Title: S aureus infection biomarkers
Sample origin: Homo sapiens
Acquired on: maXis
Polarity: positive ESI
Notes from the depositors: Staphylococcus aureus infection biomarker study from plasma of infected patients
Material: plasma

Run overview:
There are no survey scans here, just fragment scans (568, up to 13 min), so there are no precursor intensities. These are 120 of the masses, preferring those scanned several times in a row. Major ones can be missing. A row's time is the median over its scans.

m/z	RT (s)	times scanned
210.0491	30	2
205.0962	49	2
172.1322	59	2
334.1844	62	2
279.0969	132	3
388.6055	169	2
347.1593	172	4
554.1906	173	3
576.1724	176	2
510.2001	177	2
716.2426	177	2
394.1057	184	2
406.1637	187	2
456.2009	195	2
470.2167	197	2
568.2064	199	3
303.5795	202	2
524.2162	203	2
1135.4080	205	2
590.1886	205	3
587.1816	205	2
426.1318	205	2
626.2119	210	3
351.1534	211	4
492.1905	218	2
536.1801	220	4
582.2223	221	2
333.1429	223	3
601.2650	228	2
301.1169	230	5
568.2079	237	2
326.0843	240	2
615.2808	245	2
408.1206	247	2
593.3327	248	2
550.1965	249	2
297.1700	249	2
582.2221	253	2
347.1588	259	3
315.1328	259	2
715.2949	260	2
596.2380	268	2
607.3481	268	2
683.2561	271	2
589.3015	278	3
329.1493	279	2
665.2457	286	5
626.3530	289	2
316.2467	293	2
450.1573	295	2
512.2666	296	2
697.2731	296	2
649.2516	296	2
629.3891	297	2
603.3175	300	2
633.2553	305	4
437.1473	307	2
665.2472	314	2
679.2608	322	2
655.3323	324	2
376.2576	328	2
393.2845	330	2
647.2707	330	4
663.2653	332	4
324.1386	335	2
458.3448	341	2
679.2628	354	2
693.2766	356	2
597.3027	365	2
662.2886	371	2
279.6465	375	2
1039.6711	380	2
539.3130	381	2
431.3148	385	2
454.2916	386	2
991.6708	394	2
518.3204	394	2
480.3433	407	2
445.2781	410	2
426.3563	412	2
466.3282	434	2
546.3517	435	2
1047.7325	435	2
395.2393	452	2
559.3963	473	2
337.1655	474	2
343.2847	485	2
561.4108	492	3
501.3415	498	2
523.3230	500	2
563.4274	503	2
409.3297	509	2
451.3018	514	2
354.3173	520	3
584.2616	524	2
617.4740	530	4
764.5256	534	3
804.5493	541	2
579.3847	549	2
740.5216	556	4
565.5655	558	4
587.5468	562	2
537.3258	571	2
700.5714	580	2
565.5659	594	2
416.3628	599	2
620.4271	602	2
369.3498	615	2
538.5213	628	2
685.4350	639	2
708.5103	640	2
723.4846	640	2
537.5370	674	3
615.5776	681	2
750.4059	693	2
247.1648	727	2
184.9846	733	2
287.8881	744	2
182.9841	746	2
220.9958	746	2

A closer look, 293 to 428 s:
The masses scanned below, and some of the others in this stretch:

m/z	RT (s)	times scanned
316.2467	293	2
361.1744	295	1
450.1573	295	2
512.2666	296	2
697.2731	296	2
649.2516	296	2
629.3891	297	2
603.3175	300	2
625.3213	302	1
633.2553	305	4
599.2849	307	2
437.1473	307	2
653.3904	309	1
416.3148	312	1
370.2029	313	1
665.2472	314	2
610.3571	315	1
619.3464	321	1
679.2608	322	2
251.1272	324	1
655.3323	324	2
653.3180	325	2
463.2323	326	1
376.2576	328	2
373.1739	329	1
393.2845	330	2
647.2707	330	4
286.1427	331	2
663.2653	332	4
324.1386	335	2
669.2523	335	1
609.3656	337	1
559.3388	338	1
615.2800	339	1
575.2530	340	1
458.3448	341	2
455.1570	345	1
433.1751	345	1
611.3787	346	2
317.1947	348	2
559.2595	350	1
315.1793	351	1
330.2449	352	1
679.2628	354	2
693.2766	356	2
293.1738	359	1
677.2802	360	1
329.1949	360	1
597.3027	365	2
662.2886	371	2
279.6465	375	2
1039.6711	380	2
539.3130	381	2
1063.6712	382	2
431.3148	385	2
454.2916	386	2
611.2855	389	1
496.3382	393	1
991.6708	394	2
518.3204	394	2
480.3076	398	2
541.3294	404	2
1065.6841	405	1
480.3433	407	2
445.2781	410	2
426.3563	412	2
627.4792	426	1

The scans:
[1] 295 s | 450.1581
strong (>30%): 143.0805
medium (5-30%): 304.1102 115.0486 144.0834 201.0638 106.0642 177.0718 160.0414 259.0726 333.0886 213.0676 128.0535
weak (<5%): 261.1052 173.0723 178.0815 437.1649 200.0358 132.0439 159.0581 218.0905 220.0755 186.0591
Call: Small ions: 115.0486 C4H7N2O2+, 106.0642 C7H8N+.

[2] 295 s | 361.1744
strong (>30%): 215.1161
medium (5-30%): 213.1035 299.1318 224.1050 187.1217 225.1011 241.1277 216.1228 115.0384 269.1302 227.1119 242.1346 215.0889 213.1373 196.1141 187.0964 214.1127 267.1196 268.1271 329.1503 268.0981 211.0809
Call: Ion formula probably C19H25N2O5+. A better scan would help confirm this. (p = 0.68).
Assigned peaks:
m/z 267.1196 C14H19O5+ (loss of C5H6N2)
m/z 241.1277 C12H19NO4+•
m/z 225.1011 C14H13N2O+
m/z 224.1050 C15H14NO+
m/z 216.1228 C10H18NO4+
m/z 215.1161 C13H15N2O+
m/z 215.0889 C10H15O5+
m/z 213.1373 C14H17N2+
m/z 187.1217 C12H15N2+
m/z 187.0964 C9H15O4+
m/z 115.0384 C5H7O3+

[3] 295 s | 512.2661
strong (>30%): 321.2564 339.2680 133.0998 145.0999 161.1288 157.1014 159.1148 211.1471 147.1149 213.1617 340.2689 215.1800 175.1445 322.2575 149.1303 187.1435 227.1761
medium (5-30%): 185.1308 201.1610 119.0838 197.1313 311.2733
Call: Ion formula probably C26H42NO7S+. (p = 0.67).
Assigned peaks:
m/z 227.1761 C17H23+
m/z 215.1800 C13H27S+
m/z 213.1617 C16H21+
m/z 211.1471 C16H19+
m/z 201.1610 C15H21+
m/z 197.1313 C15H17+
m/z 185.1308 C14H17+
m/z 159.1148 C12H15+
m/z 149.1303 C11H17+
m/z 147.1149 C11H15+
m/z 145.0999 C11H13+
m/z 133.0998 C10H13+
m/z 119.0838 C9H11+
Ranked candidates for C26H41NO7S [M+H]+:
CC(CCC(=O)NCC(=O)O)C1CCC2C3CC=C4CC(OS(=O)(=O)O)CCC4(C)C3CCC12C 0.13
something else 0.87

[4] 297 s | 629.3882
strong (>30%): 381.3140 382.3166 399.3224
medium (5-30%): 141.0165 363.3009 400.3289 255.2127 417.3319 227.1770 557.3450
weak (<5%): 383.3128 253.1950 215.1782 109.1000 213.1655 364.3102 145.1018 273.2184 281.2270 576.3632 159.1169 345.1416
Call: Likely formula C33H56O11 ([M+H]+, ion C33H57O11+). Much of the strong signal is not assigned to this ion.

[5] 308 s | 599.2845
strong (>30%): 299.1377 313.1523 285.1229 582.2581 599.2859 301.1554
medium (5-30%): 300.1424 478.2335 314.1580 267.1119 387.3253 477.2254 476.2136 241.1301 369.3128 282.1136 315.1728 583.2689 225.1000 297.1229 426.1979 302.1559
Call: Tentatively C=CC1=C(C)C(=Cc2[nH]c(Cc3[nH]c(C=C4NC(=O)C(C)=C4C=C)c(C)c3CCC(=O)O)c(CCC(=O)OC)c2C)NC1=O or a related isomer (C34H38N4O6, [M+H]+). (p = 0.51).
Assigned peaks:
m/z 599.2859 C34H39N4O6+ precursor
m/z 582.2581 C34H36N3O6+ (loss of NH3)
m/z 476.2136 C27H30N3O5+
m/z 426.1979 C23H28N3O5+
m/z 315.1728 C23H23O+
m/z 313.1523 C18H21N2O3+
m/z 301.1554 C22H21O+
m/z 299.1377 C17H19N2O3+
m/z 297.1229 C17H17N2O3+
m/z 285.1229 C16H17N2O3+
m/z 282.1136 C20H14N2+•
m/z 267.1119 C16H15N2O2+
m/z 241.1301 C15H17N2O+
m/z 225.1000 C14H13N2O+
Ranked candidates for C34H38N4O6 [M+H]+:
C=CC1=C(C)C(=Cc2[nH]c(Cc3[nH]c(C=C4NC(=O)C(C)=C4C=C)c(C)c3CCC(=O)O)c(CCC(=O)OC)c2C)NC1=O 0.10
C=CC1=C(C)C(=O)NC1=Cc1[nH]c(Cc2[nH]c(C=C3NC(=O)C(C)=C3C=C)c(C)c2CCC(=O)OC)c(CCC(=O)O)c1C 0.04
something else 0.86

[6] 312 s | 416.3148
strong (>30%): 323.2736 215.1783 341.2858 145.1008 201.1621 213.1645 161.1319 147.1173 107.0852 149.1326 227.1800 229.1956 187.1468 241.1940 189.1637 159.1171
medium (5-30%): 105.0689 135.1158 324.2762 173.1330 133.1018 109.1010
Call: Composition C26H42NO3+; not identified further. A better scan would help confirm this.

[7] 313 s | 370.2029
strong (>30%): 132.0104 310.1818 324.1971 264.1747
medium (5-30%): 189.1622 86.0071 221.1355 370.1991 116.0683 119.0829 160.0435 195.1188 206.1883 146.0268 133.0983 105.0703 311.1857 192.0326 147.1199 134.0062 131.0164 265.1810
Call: Ion formula probably C19H32NO4S+. (p = 0.62).
Assigned peaks:
m/z 370.1991 C19H32NO4S+ precursor
m/z 324.1971 C18H30NO2S+ (loss of CH2O2)
m/z 310.1818 C17H28NO2S+ (loss of C2H4O2)
m/z 206.1883 C14H24N+
m/z 195.1188 C12H19S+
m/z 189.1622 C14H21+
m/z 147.1199 C8H19S+
m/z 146.0268 C5H8NO2S+
m/z 132.0104 C4H6NO2S+
m/z 105.0703 C8H9+

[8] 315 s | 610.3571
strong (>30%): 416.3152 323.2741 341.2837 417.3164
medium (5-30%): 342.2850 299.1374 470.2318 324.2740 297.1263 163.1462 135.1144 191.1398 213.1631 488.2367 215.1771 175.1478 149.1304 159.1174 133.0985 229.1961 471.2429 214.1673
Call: Tentatively CC(CCC(=O)NCC(=O)O)C1CCC2C3CCC4CC(OC5OC(C(=O)O)C(O)C(O)C5O)CCC4(C)C3CCC12C or a related isomer (C32H51NO10, [M+H]+). (p = 0.55). Likely class: Steroids and steroid derivatives.
Assigned peaks:
m/z 470.2318 C23H36NO9+
m/z 416.3152 C26H42NO3+
m/z 341.2837 C24H37O+
m/z 297.1263 C22H17O+
m/z 215.1771 C16H23+
m/z 213.1631 C16H21+
m/z 175.1478 C13H19+
m/z 163.1462 C12H19+
m/z 149.1304 C11H17+

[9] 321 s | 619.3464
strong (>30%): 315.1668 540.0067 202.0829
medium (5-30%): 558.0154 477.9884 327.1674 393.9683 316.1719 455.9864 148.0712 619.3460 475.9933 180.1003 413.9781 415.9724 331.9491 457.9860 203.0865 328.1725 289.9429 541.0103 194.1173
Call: [M+Na]+ of C33H48N4O6; best candidate, uncertain: Stercobilinogen, CCC1C(=O)NC(Cc2[nH]c(Cc3[nH]c(CC4NC(=O)C(C)C4CC)c(C)c3CCC(=O)O)c(CCC(=O)O)c2C)C1C. A better scan would help confirm this. (p = 0.65).
Assigned peaks:
m/z 619.3460 C33H48N4NaO6+ precursor
m/z 202.0829 C10H13NNaO2+
m/z 194.1173 C11H16NO2+
m/z 180.1003 C10H14NO2+
Ranked candidates for C33H48N4O6 [M+Na]+:
Stercobilinogen, CCC1C(=O)NC(Cc2[nH]c(Cc3[nH]c(CC4NC(=O)C(C)C4CC)c(C)c3CCC(=O)O)c(CCC(=O)O)c2C)C1C 0.65
something else 0.35

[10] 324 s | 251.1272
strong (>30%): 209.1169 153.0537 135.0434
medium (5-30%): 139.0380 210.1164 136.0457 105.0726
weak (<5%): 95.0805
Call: Likely formula C14H18O4 ([M+H]+, ion C14H19O4+). (p = 0.79).
Assigned peaks:
m/z 209.1169 C12H17O3+ (loss of C2H2O)
m/z 153.0537 C8H9O3+ (loss of C6H10O)
m/z 139.0380 C7H7O3+
m/z 135.0434 C8H7O2+

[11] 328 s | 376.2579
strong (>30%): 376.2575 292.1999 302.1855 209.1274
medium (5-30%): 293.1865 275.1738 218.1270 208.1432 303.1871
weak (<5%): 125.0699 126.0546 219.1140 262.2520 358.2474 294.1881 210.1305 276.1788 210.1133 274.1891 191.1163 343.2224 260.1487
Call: [M+H]+ of C21H33N3O3, probably CC(C)(C)C(=O)Nc1cc(NC(=O)C(C)(C)C)cc(NC(=O)C(C)(C)C)c1. (p = 0.70).
Assigned peaks:
m/z 376.2575 C21H34N3O3+ precursor
m/z 358.2474 C21H32N3O2+ (loss of H2O)
m/z 292.1999 C16H26N3O2+ (loss of C5H8O)
m/z 275.1738 C16H23N2O2+
m/z 274.1891 C16H24N3O+
m/z 262.2520 C18H32N+
m/z 218.1270 C12H16N3O+
m/z 209.1274 C11H17N2O2+
m/z 208.1432 C11H18N3O+
m/z 126.0546 C6H8NO2+
m/z 125.0699 C6H9N2O+
Ranked candidates for C21H33N3O3 [M+H]+:
CC(C)(C)C(=O)Nc1cc(NC(=O)C(C)(C)C)cc(NC(=O)C(C)(C)C)c1 0.70
something else 0.30

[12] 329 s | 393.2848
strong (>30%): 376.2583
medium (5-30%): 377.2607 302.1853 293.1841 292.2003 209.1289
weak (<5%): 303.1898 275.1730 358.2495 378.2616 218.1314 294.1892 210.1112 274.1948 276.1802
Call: Appears at about the same time as scan 11, and together they fit one molecule, C21H33N3O3, as [M+H]+ there and [M+NH4]+ here. [M+NH4]+ of C21H33N3O3; best candidate, uncertain: CC(C)(C)C(=O)Nc1cc(NC(=O)C(C)(C)C)cc(NC(=O)C(C)(C)C)c1. (p = 0.67).
Assigned peaks:
m/z 376.2583 C21H34N3O3+ (loss of NH3)
m/z 302.1853 C19H26O3+•
m/z 293.1841 C16H25N2O3+
m/z 292.2003 C16H26N3O2+
Ranked candidates for C21H33N3O3 [M+NH4]+:
CC(C)(C)C(=O)Nc1cc(NC(=O)C(C)(C)C)cc(NC(=O)C(C)(C)C)c1 0.67
N-[3,5-bis(2-methylbutanoylamino)phenyl]-2-methylbutanamide, CCC(C)C(=O)Nc1cc(NC(=O)C(C)CC)cc(NC(=O)C(C)CC)c1 0.05
something else 0.28

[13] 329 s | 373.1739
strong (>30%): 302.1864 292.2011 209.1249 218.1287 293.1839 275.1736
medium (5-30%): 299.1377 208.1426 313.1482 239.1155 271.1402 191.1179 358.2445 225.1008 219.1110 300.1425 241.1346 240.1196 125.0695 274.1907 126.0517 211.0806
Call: Ion formula probably C20H25N2O5+. A better scan would help confirm this.

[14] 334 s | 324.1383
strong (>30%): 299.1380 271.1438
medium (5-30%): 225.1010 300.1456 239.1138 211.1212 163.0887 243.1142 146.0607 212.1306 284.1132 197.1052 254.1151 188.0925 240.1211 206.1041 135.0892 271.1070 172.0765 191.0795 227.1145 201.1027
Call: Not annotated.

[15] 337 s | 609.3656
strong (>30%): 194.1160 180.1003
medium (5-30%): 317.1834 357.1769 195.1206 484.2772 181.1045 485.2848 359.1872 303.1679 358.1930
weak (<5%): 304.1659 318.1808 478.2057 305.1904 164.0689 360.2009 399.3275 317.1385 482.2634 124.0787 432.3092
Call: Likely formula C34H48N4O6 ([M+H]+, ion C34H49N4O6+). (p = 0.72). Likely class: Tetrapyrroles and derivatives.
Assigned peaks:
m/z 485.2848 C29H41O6+
m/z 484.2772 C27H38N3O5+
m/z 358.1930 C16H28N3O6+
m/z 317.1834 C18H25N2O3+
m/z 303.1679 C17H23N2O3+
m/z 194.1160 C11H16NO2+
m/z 180.1003 C10H14NO2+

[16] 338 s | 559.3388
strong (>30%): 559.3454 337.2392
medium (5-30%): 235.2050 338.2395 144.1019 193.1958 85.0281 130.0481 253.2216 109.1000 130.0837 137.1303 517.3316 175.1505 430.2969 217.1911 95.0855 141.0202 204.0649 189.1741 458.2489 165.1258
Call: Mass differences fit C5H7NO3 to 430.2969. Small ions: 144.1019 C7H14NO2+, 109.1000 C8H13+, 95.0855 C7H11+, 85.0281 C4H5O2+.

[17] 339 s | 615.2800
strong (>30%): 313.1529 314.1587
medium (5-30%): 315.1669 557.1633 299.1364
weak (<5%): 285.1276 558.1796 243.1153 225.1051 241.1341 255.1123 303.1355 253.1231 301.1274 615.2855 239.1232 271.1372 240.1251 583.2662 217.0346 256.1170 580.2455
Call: Ion formula probably C34H39N4O7+. (p = 0.61).
Assigned peaks:
m/z 315.1669 C18H23N2O3+
m/z 313.1529 C18H21N2O3+
m/z 299.1364 C17H19N2O3+

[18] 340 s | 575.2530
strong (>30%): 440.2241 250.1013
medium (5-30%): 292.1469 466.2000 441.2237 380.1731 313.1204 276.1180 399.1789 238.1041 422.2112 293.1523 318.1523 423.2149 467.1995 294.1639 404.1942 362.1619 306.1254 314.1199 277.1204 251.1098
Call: [M+H]+ of C33H35FN2O6; best candidate, uncertain: para-Hydroxyatorvastatin, CC(C)c1c(C(=O)Nc2ccc(O)cc2)c(-c2ccccc2)c(-c2ccc(F)cc2)n1CCC(O)CC(O)CC(=O)O. (p = 0.69).
Assigned peaks:
m/z 467.1995 C31H28FO3+
m/z 441.2237 C26H33O6+
m/z 399.1789 C23H27O6+
m/z 294.1639 C20H21FN+
m/z 292.1469 C20H19FN+
m/z 276.1180 C19H15FN+
m/z 250.1013 C17H13FN+
m/z 238.1041 C12H16NO4+
Ranked candidates for C33H35FN2O6 [M+H]+:
para-Hydroxyatorvastatin, CC(C)c1c(C(=O)Nc2ccc(O)cc2)c(-c2ccccc2)c(-c2ccc(F)cc2)n1CCC(O)CC(O)CC(=O)O 0.69
ortho-Hydroxyatorvastatin, CC(C)c1c(C(=O)Nc2ccccc2O)c(-c2ccccc2)c(-c2ccc(F)cc2)n1CCC(O)CC(O)CC(=O)O 0.12
something else 0.19

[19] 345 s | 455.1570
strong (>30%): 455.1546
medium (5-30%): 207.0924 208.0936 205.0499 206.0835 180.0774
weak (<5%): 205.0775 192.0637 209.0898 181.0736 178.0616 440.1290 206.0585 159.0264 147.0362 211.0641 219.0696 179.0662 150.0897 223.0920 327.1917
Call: Ion formula probably C25H24N2NaO5+. Another ion of the same compound would help confirm this. (p = 0.69).
Assigned peaks:
m/z 455.1546 C25H24N2NaO5+ precursor
m/z 440.1290 C24H21N2NaO5+•
m/z 223.0920 C10H16NaO4+
m/z 209.0898 C10H13N2O3+
m/z 206.0835 C14H10N2+•
m/z 206.0585 C14H8NO+
m/z 205.0775 C5H14N2NaO5+
m/z 192.0637 C10H10NO3+
m/z 180.0774 C11H11NNa+
m/z 178.0616 C11H9NNa+
m/z 159.0264 C4H8NaO5+
m/z 150.0897 C9H12NO+
m/z 147.0362 C2H8N2NaO4+

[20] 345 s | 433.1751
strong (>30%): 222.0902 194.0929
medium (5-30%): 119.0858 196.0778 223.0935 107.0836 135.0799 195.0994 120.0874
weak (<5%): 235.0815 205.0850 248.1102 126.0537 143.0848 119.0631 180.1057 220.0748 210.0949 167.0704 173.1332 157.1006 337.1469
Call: Ion formula probably C25H25N2O5+. (p = 0.71).
Assigned peaks:
m/z 222.0902 C15H12NO+
m/z 195.0994 C11H15O3+
m/z 194.0929 C11H14O3+•
m/z 135.0799 C9H11O+
m/z 119.0858 C9H11+
m/z 107.0836 C8H11+

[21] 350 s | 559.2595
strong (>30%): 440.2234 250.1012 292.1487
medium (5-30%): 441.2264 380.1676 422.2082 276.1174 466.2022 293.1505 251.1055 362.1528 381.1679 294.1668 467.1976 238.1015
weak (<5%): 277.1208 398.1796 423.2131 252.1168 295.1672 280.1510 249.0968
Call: Likely formula C33H35FN2O5 ([M+H]+, ion C33H36FN2O5+). (p = 0.99).
Assigned peaks:
m/z 381.1679 C23H25O5+
m/z 294.1668 C16H24NO4+
m/z 292.1487 C20H19FN+
m/z 276.1174 C19H15FN+
m/z 252.1168 C17H15FN+
m/z 250.1012 C17H13FN+
m/z 238.1015 C16H13FN+

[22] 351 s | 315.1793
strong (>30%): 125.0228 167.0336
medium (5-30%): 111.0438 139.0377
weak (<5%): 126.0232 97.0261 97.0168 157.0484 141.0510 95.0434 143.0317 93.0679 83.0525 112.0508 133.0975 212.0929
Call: Ion formula probably C16H27O6+. (p = 0.59).
Assigned peaks:
m/z 167.0336 C8H7O4+
m/z 139.0377 C7H7O3+
m/z 125.0228 C6H5O3+
m/z 111.0438 C6H7O2+

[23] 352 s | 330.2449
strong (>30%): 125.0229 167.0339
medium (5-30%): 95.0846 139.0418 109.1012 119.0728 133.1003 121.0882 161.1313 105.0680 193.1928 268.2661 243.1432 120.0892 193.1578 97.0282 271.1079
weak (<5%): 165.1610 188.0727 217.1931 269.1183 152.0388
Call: Small ions: 125.0229 C6H5O3+, 109.1012 C8H13+, 97.0282 C5H5O2+, 95.0846 C7H11+.

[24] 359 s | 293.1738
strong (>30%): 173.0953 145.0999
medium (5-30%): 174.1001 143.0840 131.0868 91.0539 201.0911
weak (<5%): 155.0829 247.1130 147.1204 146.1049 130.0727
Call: Likely formula C17H24O4 ([M+H]+, ion C17H25O4+). (p = 0.89).
Assigned peaks:
m/z 173.0953 C12H13O+
m/z 145.0999 C11H13+
m/z 143.0840 C11H11+
m/z 91.0539 C7H7+
Ranked candidates for C17H24O4 [M+H]+:
diethyl 2-benzylhexanedioate, CCOC(=O)CCCC(Cc1ccccc1)C(=O)OCC 0.07
diethyl 2-ethyl-2-(2-phenylethyl)propanedioate, CCOC(=O)C(CC)(CCc1ccccc1)C(=O)OCC 0.04
something else 0.89

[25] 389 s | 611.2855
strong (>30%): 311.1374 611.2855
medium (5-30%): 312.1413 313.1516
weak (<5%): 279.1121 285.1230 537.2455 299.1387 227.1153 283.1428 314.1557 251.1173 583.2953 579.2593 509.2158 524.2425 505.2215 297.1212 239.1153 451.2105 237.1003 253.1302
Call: Likely formula C35H38N4O6 ([M+H]+, ion C35H39N4O6+). (p = 0.98).
Assigned peaks:
m/z 611.2855 C35H39N4O6+ precursor
m/z 313.1516 C18H21N2O3+
m/z 311.1374 C18H19N2O3+
m/z 279.1121 C17H15N2O2+

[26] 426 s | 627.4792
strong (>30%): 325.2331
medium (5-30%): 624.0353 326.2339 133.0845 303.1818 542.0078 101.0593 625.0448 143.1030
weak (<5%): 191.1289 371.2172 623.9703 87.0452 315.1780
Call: Composition C34H68NaO8+; not identified further. (p = 0.93).
Assigned peaks:
m/z 101.0593 C5H9O2+

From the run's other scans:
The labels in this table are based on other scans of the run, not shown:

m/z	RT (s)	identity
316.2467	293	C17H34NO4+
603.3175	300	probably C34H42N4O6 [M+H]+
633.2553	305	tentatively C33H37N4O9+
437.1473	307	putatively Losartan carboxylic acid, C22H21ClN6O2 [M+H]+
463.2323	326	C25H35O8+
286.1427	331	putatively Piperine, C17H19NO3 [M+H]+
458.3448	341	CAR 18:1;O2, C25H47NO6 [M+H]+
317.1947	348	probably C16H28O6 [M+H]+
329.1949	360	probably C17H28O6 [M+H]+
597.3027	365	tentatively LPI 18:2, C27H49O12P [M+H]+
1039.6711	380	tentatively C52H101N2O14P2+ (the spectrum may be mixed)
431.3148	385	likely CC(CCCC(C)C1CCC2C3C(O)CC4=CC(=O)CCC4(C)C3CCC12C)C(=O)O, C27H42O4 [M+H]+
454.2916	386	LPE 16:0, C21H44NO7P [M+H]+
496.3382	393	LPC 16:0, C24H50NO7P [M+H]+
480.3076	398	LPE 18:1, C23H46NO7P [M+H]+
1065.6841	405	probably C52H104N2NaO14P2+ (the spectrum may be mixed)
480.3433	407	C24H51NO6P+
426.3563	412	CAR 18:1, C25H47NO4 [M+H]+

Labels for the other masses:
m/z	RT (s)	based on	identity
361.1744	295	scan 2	tentatively C19H25N2O5+
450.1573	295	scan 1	unknown
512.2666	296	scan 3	tentatively C26H42NO7S+
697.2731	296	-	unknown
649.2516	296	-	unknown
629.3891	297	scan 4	probably C33H56O11 [M+H]+ (the spectrum may be mixed)
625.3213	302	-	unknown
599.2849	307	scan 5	tentatively C=CC1=C(C)C(=Cc2[nH]c(Cc3[nH]c(C=C4NC(=O)C(C)=C4C=C)c(C)c3CCC(=O)O)c(CCC(=O)OC)c2C)NC1=O or an isomer, C34H38N4O6 [M+H]+
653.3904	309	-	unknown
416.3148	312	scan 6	probably C26H42NO3+
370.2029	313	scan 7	tentatively C19H32NO4S+
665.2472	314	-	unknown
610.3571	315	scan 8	tentatively CC(CCC(=O)NCC(=O)O)C1CCC2C3CCC4CC(OC5OC(C(=O)O)C(O)C(O)C5O)CCC4(C)C3CCC12C or an isomer, C32H51NO10 [M+H]+
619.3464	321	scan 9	tentatively Stercobilinogen, C33H48N4O6 [M+Na]+
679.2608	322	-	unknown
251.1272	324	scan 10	probably C14H18O4 [M+H]+
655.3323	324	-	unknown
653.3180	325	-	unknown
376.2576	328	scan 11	likely CC(C)(C)C(=O)Nc1cc(NC(=O)C(C)(C)C)cc(NC(=O)C(C)(C)C)c1, C21H33N3O3 [M+H]+, usually a lab contaminant
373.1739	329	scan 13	tentatively C20H25N2O5+
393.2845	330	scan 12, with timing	probably [M+NH4]+ of the molecule that gives 376.2576 (C21H33N3O3), usually a lab contaminant
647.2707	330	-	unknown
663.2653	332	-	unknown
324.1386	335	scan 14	unknown
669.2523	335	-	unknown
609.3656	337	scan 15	probably C34H48N4O6 [M+H]+
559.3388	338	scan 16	unknown
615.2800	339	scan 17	tentatively C34H39N4O7+
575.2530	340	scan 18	tentatively para-Hydroxyatorvastatin, C33H35FN2O6 [M+H]+
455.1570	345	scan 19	tentatively C25H24N2NaO5+
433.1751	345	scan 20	tentatively C25H25N2O5+
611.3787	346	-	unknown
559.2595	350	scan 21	probably C33H35FN2O5 [M+H]+
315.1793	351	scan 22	tentatively C16H27O6+
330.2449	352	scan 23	unknown
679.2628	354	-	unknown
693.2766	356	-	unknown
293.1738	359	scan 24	probably C17H24O4 [M+H]+
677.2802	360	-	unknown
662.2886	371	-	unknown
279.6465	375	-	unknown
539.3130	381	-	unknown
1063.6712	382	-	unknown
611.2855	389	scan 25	probably C35H38N4O6 [M+H]+
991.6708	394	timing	probably [2M+H]+ of the molecule that gives 496.3382 (LPC 16:0)
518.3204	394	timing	probably [M+Na]+ of the molecule that gives 496.3382 (LPC 16:0)
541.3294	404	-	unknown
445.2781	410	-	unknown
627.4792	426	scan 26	C34H68NaO8+

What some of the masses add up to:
- At 328 s, 2 masses probably come from one molecule, likely CC(C)(C)C(=O)Nc1cc(NC(=O)C(C)(C)C)cc(NC(=O)C(C)(C)C)c1 (C21H33N3O3), usually a lab contaminant: 376.2576 [M+H]+ and 393.2845 [M+NH4]+.
- At 393 s, 3 masses probably come from one molecule, LPC 16:0 (C24H50NO7P): 496.3382 [M+H]+, 518.3204 [M+Na]+ and 991.6708 [2M+H]+.